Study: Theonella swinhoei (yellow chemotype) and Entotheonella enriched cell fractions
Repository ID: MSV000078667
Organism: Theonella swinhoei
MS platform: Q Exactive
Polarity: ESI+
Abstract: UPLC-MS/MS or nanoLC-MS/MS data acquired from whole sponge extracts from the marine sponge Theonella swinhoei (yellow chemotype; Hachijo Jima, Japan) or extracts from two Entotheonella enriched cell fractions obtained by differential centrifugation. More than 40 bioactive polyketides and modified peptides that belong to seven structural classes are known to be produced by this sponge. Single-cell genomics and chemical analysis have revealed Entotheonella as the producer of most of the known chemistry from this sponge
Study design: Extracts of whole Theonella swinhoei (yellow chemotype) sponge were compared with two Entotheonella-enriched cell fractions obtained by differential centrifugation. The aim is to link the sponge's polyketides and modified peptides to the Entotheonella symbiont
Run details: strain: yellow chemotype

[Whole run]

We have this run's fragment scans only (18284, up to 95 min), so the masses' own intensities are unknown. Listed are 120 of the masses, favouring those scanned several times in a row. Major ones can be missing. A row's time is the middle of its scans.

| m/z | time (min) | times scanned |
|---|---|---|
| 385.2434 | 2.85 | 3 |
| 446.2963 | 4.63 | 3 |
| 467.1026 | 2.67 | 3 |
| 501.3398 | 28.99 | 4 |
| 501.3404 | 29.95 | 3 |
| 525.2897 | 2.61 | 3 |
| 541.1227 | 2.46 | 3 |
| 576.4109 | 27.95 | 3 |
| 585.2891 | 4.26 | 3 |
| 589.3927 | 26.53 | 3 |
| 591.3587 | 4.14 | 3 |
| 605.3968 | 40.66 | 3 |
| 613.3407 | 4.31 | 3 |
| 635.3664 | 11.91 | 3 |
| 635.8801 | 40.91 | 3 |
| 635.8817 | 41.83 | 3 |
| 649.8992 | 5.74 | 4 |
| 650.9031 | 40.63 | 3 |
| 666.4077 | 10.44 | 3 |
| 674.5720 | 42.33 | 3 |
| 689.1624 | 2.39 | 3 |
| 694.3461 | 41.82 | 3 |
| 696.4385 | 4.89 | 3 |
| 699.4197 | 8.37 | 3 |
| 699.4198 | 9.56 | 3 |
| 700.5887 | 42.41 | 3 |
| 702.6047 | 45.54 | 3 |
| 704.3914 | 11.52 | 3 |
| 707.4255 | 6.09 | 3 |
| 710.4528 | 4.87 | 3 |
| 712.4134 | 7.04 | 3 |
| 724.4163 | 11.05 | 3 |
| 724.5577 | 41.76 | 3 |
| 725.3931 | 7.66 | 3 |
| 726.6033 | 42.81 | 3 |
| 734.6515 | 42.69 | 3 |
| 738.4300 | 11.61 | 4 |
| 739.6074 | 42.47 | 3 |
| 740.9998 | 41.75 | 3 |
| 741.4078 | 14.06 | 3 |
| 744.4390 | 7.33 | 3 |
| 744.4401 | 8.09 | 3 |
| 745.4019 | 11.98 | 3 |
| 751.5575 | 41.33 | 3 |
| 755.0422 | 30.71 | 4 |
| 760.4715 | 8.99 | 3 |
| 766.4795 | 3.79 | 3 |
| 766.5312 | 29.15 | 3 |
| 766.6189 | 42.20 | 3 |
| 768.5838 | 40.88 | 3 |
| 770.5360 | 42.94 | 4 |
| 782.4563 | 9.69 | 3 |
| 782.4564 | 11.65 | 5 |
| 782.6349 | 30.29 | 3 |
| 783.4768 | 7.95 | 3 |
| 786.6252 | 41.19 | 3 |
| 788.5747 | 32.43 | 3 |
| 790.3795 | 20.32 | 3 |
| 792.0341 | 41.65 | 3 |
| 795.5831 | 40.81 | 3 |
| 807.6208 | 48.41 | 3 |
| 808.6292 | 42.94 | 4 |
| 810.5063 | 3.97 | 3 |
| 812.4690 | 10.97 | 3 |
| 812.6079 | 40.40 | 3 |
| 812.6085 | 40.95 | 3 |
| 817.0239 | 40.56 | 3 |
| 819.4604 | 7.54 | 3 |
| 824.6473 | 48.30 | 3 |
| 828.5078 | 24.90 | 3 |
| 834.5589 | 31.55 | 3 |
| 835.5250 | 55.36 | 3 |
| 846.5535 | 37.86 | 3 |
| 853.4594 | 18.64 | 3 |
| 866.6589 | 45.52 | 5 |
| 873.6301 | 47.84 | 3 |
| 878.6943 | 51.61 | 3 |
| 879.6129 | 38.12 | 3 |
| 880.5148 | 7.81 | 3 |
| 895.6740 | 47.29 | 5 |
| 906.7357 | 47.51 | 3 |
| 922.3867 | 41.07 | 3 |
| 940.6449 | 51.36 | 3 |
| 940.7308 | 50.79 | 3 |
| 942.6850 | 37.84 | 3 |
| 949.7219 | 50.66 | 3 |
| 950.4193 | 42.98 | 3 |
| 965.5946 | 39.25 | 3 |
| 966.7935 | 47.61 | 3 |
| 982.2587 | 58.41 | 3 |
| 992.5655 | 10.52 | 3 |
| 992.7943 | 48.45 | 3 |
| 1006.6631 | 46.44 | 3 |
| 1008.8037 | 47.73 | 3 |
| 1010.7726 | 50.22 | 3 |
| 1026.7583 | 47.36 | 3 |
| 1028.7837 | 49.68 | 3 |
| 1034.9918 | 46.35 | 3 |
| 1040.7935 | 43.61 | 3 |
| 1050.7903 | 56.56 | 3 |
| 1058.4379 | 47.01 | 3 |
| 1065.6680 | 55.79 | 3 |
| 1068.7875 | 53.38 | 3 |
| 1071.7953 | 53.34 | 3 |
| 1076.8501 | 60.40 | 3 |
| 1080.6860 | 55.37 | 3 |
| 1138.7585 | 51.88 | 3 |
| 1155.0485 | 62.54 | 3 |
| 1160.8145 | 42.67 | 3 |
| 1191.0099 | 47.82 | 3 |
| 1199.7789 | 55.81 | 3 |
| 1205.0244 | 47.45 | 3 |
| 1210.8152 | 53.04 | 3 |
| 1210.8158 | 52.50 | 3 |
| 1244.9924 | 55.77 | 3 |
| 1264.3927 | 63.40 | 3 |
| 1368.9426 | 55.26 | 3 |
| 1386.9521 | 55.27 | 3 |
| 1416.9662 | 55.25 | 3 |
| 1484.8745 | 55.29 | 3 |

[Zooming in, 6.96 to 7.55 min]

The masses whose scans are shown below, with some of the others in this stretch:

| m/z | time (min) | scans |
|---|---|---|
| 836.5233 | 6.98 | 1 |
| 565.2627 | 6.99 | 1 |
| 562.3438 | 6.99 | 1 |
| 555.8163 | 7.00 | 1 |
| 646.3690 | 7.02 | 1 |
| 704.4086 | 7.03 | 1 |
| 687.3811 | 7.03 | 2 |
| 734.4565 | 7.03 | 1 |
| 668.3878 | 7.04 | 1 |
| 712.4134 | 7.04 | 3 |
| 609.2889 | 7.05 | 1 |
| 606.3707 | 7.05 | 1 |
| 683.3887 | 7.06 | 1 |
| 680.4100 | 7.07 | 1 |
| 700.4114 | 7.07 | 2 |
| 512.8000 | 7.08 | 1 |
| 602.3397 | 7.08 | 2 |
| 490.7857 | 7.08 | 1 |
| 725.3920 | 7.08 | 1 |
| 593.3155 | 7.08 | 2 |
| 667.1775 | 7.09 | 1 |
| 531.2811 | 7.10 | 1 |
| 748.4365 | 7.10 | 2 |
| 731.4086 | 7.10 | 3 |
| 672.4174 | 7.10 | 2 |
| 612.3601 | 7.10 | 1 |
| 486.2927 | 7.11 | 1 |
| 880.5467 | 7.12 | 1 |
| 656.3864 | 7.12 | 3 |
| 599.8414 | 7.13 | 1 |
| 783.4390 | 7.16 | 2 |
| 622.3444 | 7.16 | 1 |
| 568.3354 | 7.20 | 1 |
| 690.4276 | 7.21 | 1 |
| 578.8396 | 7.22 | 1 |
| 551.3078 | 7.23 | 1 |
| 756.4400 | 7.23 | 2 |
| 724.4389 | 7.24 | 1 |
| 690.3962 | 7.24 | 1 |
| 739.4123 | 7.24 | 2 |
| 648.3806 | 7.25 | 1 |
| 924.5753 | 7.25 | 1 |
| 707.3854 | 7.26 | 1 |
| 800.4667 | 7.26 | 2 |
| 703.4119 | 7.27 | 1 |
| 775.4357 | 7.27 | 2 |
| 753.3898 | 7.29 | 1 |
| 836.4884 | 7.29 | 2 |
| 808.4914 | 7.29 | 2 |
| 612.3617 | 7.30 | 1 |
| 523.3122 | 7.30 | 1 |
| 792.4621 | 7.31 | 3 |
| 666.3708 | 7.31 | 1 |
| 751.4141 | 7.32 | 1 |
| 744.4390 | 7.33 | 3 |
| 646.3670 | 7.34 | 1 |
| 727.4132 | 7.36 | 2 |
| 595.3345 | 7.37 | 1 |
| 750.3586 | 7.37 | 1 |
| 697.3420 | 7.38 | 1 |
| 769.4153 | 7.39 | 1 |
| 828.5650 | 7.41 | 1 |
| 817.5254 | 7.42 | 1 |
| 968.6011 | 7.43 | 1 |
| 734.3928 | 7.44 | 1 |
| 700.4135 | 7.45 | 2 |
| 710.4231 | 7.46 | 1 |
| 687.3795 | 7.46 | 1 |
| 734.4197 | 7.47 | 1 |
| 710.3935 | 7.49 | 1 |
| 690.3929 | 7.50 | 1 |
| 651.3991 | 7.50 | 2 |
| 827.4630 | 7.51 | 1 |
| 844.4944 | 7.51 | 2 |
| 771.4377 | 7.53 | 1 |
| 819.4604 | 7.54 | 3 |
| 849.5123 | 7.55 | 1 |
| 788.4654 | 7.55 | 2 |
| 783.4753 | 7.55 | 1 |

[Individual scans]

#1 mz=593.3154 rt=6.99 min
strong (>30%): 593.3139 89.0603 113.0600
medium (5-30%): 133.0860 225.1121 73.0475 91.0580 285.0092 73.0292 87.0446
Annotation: By mass alone: 89.0603 C4H9O2+, 87.0446 C4H7O2+, 73.0292 C3H5O2+. Tentative formulas, best first: C32H49O8S+ 0.13. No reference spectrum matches.

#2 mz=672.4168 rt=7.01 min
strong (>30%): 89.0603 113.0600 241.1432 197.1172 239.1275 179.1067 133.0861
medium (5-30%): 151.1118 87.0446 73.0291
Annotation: Ion formula probably C31H62NO14+. Estimated probability 0.61.
Assigned peaks:
- 241.1432 C13H21O4+
- 239.1275 C13H19O4+
- 197.1172 C11H17O3+
- 179.1067 C11H15O2+
- 151.1118 C10H15O+
- 113.0600 C6H9O2+
- 89.0603 C4H9O2+
- 87.0446 C4H7O2+
- 73.0291 C3H5O2+

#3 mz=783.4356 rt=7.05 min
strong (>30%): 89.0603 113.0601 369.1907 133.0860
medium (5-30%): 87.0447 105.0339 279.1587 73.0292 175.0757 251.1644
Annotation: By mass alone: 89.0603 C4H9O2+, 87.0447 C4H7O2+, 73.0292 C3H5O2+. No confident formula. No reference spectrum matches.

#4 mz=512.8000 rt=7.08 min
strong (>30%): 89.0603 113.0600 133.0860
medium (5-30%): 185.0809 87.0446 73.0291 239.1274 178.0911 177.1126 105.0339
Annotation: By mass alone: 89.0603 C4H9O2+, 87.0446 C4H7O2+, 73.0291 C3H5O2+. No confident formula. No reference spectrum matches.

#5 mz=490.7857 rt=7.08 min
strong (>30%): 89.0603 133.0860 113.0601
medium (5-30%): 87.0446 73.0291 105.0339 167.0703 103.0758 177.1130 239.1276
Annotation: By mass alone: 89.0603 C4H9O2+, 87.0446 C4H7O2+, 73.0291 C3H5O2+. No confident formula. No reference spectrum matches.

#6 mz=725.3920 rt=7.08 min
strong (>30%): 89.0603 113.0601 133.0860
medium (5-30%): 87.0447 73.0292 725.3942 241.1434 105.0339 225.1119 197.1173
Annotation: [M+Na]+ of C32H62O16; best candidate, uncertain: C=C(C)C(=O)OCCOCCOCCOCCOCCOCCOCCOCCOCCOCCOCCOCCOCCOCCO. This ion alone may not settle the call. Estimated probability 0.54.
Assigned peaks:
- 725.3942 C32H62NaO16+ precursor
- 113.0601 C6H9O2+
- 105.0339 C7H5O+
- 89.0603 C4H9O2+
- 87.0447 C4H7O2+
- 73.0292 C3H5O2+

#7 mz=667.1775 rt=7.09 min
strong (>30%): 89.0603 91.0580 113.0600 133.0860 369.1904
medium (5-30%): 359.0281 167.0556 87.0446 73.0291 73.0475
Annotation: By mass alone: 89.0603 C4H9O2+, 87.0446 C4H7O2+, 73.0291 C3H5O2+. No confident formula. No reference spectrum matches.

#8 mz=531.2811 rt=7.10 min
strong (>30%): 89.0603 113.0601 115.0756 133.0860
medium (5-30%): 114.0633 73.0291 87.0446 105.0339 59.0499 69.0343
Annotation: Ion formula probably C26H43O11+. Estimated probability 0.80.
Assigned peaks:
- 115.0756 C6H11O2+
- 113.0601 C6H9O2+
- 105.0339 C7H5O+
- 89.0603 C4H9O2+
- 87.0446 C4H7O2+
- 73.0291 C3H5O2+
- 69.0343 C4H5O+
- 59.0499 C3H7O+

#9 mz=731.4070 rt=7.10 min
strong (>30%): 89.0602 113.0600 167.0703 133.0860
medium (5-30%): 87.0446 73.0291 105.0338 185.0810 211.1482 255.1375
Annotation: By mass alone: 89.0602 C4H9O2+, 87.0446 C4H7O2+, 73.0291 C3H5O2+. No confident formula. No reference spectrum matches.

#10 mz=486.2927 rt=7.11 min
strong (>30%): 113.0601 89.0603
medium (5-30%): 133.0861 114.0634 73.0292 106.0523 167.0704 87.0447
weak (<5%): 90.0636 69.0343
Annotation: Ion formula probably C21H44NO11+. This spectrum alone may not be enough to confirm it. Estimated probability 0.63.
Assigned peaks:
- 167.0704 C9H11O3+
- 113.0601 C6H9O2+
- 89.0603 C4H9O2+
- 87.0447 C4H7O2+
- 73.0292 C3H5O2+
- 69.0343 C4H5O+

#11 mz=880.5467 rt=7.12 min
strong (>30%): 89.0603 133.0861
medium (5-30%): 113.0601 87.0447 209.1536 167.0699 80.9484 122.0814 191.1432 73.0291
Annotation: By mass alone: 122.0814 C4H12NO3+, 89.0603 C4H9O2+, 87.0447 C4H7O2+, 73.0291 C3H5O2+. No confident formula. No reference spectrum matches.

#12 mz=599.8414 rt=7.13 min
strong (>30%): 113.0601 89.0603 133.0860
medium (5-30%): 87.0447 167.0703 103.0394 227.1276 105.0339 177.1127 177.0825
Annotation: By mass alone: 89.0603 C4H9O2+, 87.0447 C4H7O2+. No confident formula. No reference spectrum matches.

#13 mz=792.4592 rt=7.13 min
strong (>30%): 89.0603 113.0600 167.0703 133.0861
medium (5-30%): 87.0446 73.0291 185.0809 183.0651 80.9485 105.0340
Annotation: By mass alone: 89.0603 C4H9O2+, 87.0446 C4H7O2+, 73.0291 C3H5O2+. No confident formula. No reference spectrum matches.

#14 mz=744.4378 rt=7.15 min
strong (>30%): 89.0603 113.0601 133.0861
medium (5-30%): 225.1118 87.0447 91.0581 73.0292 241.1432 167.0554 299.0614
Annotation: Likely formula C34H62O16 ([M+NH4]+, ion C34H66NO16+). Estimated probability 0.82.
Assigned peaks:
- 241.1432 C13H21O4+
- 225.1118 C12H17O4+
- 167.0554 C5H11O6+
- 113.0601 C6H9O2+
- 89.0603 C4H9O2+
- 87.0447 C4H7O2+
- 73.0292 C3H5O2+

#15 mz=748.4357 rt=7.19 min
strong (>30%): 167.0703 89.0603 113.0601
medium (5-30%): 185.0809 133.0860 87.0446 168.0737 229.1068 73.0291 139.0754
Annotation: By mass alone: 89.0603 C4H9O2+, 87.0446 C4H7O2+, 73.0291 C3H5O2+. No confident formula. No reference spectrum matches.

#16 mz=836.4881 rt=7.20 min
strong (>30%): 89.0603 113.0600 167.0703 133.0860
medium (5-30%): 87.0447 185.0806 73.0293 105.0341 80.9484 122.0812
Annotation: By mass alone: 122.0812 C4H12NO3+, 89.0603 C4H9O2+, 87.0447 C4H7O2+, 73.0293 C3H5O2+. No confident formula. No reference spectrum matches.

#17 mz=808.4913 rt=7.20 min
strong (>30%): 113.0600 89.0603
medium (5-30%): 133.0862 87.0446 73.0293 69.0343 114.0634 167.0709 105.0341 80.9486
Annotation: [M+NH4]+ of C36H70O18; best candidate, uncertain: C=C(C)C(=O)OCCOCCOCCOCCOCCOCCOCCOCCOCCOCCOCCOCCOCCOCCOCCOCCO. Estimated probability 0.64.
Assigned peaks:
- 167.0709 C9H11O3+
- 113.0600 C6H9O2+
- 105.0341 C7H5O+
- 89.0603 C4H9O2+
- 87.0446 C4H7O2+
- 73.0293 C3H5O2+
- 69.0343 C4H5O+
Structure candidates for C36H70O18 [M+NH4]+, most likely first:
- C=C(C)C(=O)OCCOCCOCCOCCOCCOCCOCCOCCOCCOCCOCCOCCOCCOCCOCCOCCO 64%
- none of these 36%

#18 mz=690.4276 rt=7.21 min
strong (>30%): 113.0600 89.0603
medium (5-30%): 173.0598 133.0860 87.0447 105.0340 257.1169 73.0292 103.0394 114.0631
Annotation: By mass alone: 103.0394 C4H7O3+, 89.0603 C4H9O2+, 87.0447 C4H7O2+, 73.0292 C3H5O2+. No confident formula. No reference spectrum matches.

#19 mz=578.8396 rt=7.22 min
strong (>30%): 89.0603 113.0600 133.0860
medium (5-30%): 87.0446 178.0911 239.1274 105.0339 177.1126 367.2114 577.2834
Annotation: By mass alone: 89.0603 C4H9O2+, 87.0446 C4H7O2+. No confident formula. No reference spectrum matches.

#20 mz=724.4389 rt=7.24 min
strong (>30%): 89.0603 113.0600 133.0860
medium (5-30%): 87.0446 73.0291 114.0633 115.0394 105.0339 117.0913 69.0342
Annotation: By mass alone: 89.0603 C4H9O2+, 87.0446 C4H7O2+, 73.0291 C3H5O2+. Tentative formulas, best first: C35H67NO12P+ 0.25. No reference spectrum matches.

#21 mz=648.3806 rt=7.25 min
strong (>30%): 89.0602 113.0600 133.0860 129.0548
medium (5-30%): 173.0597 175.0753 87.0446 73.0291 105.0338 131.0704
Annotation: By mass alone: 89.0602 C4H9O2+, 87.0446 C4H7O2+, 73.0291 C3H5O2+. Tentative formulas, best first: C28H58NO15+ 0.27. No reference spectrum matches.

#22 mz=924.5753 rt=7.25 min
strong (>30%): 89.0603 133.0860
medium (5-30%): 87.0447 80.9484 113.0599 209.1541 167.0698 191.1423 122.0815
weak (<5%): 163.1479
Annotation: By mass alone: 122.0815 C4H12NO3+, 89.0603 C4H9O2+, 87.0447 C4H7O2+. No confident formula. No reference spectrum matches.

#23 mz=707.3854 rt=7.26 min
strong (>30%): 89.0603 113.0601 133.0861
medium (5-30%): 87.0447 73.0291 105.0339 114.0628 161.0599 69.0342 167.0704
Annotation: By mass alone: 89.0603 C4H9O2+, 87.0447 C4H7O2+, 73.0291 C3H5O2+. Tentative formulas, best first: C34H59O15+ 0.22. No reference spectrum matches.

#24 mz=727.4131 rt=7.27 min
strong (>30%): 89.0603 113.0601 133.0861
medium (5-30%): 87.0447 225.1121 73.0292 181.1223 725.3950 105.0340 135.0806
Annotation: Appears at about the same time as scan 14, and together they fit one molecule, C34H62O16, as [M+NH4]+ there and [M+H]+ here. So this ion is probably C34H63O16+.
Assigned peaks:
- 225.1121 C12H17O4+
- 181.1223 C11H17O2+
- 135.0806 C9H11O+
- 113.0601 C6H9O2+
- 105.0340 C7H5O+
- 89.0603 C4H9O2+
- 87.0447 C4H7O2+
- 73.0292 C3H5O2+

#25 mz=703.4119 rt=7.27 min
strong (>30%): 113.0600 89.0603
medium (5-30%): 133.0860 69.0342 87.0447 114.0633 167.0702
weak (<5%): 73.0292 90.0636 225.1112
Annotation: Ion formula probably C32H63O16+. Estimated probability 0.61.
Assigned peaks:
- 167.0702 C9H11O3+
- 113.0600 C6H9O2+
- 89.0603 C4H9O2+
- 87.0447 C4H7O2+
- 69.0342 C4H5O+
Structure candidates for C32H62O16 [M+H]+, most likely first:
- C=C(C)C(=O)OCCOCCOCCOCCOCCOCCOCCOCCOCCOCCOCCOCCOCCOCCO 32%
- none of these 68%

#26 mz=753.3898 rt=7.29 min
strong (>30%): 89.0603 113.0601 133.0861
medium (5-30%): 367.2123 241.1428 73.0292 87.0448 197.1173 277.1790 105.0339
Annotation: By mass alone: 89.0603 C4H9O2+, 87.0448 C4H7O2+, 73.0292 C3H5O2+. Tentative formulas, best first: C35H61O17+ 0.28. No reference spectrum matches.

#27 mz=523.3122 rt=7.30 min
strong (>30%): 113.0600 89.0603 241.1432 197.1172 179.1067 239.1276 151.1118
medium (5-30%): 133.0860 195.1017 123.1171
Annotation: By mass alone: 89.0603 C4H9O2+. Tentative formulas, best first: C25H47O11+ 0.38. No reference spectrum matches.

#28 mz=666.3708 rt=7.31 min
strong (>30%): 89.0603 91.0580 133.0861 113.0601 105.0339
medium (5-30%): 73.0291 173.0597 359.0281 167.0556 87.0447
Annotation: Ion formula probably C31H56NO14+. This spectrum alone may not be enough to confirm it. Estimated probability 0.65.
Assigned peaks:
- 359.0281 C13H11O12+
- 167.0556 C5H11O6+
- 113.0601 C6H9O2+
- 105.0339 C7H5O+
- 89.0603 C4H9O2+
- 87.0447 C4H7O2+
- 73.0291 C3H5O2+

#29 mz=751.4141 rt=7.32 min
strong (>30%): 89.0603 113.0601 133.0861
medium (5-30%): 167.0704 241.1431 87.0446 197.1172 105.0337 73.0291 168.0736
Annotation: By mass alone: 89.0603 C4H9O2+, 87.0446 C4H7O2+, 73.0291 C3H5O2+. No confident formula. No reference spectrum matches.

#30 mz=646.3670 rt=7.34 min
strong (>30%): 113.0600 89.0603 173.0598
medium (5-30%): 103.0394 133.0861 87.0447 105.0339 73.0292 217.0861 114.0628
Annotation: By mass alone: 103.0394 C4H7O3+, 89.0603 C4H9O2+, 87.0447 C4H7O2+, 73.0292 C3H5O2+. No confident formula. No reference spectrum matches.

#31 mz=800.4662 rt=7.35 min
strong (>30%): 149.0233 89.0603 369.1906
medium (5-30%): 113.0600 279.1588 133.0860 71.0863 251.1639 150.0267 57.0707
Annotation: By mass alone: 89.0603 C4H9O2+, 71.0863 C5H11+, 57.0707 C4H9+. No confident formula. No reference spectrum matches.

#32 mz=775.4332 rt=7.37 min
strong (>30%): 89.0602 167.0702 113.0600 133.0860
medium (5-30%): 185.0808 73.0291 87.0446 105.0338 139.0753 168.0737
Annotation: By mass alone: 89.0602 C4H9O2+, 87.0446 C4H7O2+, 73.0291 C3H5O2+. No confident formula. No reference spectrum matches.

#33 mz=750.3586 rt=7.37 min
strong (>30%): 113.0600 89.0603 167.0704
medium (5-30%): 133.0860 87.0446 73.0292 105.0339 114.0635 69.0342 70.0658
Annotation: By mass alone: 89.0603 C4H9O2+, 87.0446 C4H7O2+, 73.0292 C3H5O2+, 70.0658 C4H8N+. No confident formula. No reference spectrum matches.

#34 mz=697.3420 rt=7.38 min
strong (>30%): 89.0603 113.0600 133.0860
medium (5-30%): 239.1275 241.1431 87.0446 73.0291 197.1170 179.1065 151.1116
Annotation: By mass alone: 89.0603 C4H9O2+, 87.0446 C4H7O2+, 73.0291 C3H5O2+. Tentative formulas, best first: C35H53O14+ 0.14. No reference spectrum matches.

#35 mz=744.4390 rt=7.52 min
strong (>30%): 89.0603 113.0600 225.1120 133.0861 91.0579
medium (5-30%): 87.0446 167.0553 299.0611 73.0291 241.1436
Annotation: Likely formula C34H62O16 ([M+NH4]+, ion C34H66NO16+). Estimated probability 0.82.
Assigned peaks:
- 241.1436 C13H21O4+
- 225.1120 C12H17O4+
- 167.0553 C5H11O6+
- 113.0600 C6H9O2+
- 89.0603 C4H9O2+
- 87.0446 C4H7O2+
- 73.0291 C3H5O2+

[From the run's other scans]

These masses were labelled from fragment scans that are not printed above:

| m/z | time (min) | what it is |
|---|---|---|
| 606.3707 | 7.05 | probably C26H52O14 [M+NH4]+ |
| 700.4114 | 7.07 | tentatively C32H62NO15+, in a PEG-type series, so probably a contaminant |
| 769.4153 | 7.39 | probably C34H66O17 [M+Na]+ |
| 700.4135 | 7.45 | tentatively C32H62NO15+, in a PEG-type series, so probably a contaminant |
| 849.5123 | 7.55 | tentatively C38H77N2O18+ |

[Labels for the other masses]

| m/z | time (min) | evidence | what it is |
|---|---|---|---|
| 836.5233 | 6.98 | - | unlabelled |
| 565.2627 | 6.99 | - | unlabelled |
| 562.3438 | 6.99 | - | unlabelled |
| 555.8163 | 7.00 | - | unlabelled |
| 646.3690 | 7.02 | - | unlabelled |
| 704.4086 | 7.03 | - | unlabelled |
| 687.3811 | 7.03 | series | probably an ethoxylated polymer, one of a series with steps of C2H4O |
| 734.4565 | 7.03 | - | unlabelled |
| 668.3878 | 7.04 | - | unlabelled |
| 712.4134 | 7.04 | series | probably an ethoxylated polymer, one of a series with steps of C2H4O |
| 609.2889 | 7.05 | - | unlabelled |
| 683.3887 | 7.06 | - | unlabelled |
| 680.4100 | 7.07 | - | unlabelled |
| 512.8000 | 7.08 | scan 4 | unlabelled |
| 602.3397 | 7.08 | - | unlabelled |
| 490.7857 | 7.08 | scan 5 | unlabelled |
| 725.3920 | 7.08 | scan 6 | tentatively C=C(C)C(=O)OCCOCCOCCOCCOCCOCCOCCOCCOCCOCCOCCOCCOCCOCCO, C32H62O16 [M+Na]+, usually a lab contaminant |
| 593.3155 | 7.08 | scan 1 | unlabelled |
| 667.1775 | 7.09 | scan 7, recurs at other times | unlabelled (perhaps background, or a peak's tail) |
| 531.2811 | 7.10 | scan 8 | tentatively C26H43O11+ |
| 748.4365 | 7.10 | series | probably an ethoxylated polymer, one of a series with steps of C2H4O |
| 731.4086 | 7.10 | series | probably an ethoxylated polymer, one of a series with steps of C2H4O |
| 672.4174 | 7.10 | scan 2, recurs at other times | tentatively C31H62NO14+ (perhaps background, or a peak's tail) |
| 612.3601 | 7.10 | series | probably an ethoxylated polymer, one of a series with steps of C2H4O |
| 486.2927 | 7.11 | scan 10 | tentatively C21H44NO11+ |
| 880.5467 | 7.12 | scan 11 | unlabelled |
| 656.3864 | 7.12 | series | probably an ethoxylated polymer, one of a series with steps of C2H4O |
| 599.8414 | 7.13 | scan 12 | unlabelled |
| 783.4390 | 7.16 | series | probably an ethoxylated polymer, one of a series with steps of C2H4O |
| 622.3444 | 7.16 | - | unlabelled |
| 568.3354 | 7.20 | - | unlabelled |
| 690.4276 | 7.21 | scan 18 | unlabelled |
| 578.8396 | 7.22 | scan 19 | unlabelled |
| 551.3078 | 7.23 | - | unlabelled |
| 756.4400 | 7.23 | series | probably an ethoxylated polymer, one of a series with steps of C2H4O |
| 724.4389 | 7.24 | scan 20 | unlabelled |
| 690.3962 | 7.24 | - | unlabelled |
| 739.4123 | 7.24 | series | probably an ethoxylated polymer, one of a series with steps of C2H4O |
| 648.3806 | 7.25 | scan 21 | unlabelled |
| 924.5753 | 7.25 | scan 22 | unlabelled |
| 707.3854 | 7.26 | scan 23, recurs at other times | unlabelled (perhaps background, or a peak's tail) |
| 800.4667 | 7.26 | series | probably an ethoxylated polymer, one of a series with steps of C2H4O |
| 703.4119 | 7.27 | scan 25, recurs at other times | tentatively C32H63O16+ (perhaps background, or a peak's tail) |
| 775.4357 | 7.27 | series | probably an ethoxylated polymer, one of a series with steps of C2H4O |
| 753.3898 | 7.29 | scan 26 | unlabelled |
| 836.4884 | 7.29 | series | probably an ethoxylated polymer, one of a series with steps of C2H4O |
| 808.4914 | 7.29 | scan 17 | tentatively C=C(C)C(=O)OCCOCCOCCOCCOCCOCCOCCOCCOCCOCCOCCOCCOCCOCCOCCOCCO, C36H70O18 [M+NH4]+, usually a lab contaminant |
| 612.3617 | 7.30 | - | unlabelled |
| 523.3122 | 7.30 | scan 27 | unlabelled |
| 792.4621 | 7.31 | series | probably an ethoxylated polymer, one of a series with steps of C2H4O |
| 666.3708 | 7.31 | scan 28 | tentatively C31H56NO14+ |
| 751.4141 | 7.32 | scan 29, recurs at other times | unlabelled (perhaps background, or a peak's tail) |
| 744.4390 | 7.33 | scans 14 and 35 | probably C34H62O16 [M+NH4]+, in a PEG-type series, so probably a contaminant |
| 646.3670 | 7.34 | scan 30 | unlabelled |
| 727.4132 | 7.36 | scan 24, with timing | probably [M+H]+ of the molecule that gives 744.4390 (C34H62O16), in a PEG-type series, so probably a contaminant |
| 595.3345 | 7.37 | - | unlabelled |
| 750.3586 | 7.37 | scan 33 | unlabelled |
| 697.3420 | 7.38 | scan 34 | unlabelled |
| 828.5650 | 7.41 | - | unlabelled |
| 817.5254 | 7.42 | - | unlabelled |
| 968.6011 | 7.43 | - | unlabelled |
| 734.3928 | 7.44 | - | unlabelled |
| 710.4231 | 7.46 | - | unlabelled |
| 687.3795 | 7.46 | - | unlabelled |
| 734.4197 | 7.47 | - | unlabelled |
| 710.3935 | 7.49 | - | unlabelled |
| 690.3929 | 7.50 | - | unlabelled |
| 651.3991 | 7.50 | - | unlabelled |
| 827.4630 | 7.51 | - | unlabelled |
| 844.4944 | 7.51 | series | probably an ethoxylated polymer, one of a series with steps of C2H4O |
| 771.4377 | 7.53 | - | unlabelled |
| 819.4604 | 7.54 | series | probably an ethoxylated polymer, one of a series with steps of C2H4O |
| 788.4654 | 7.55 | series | probably an ethoxylated polymer, one of a series with steps of C2H4O |
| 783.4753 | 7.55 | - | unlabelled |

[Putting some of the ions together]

- At 7.33 min, 2 masses probably come from one molecule, C34H62O16, in a PEG-type series, so probably a contaminant: 744.4390 [M+NH4]+ and 727.4132 [M+H]+.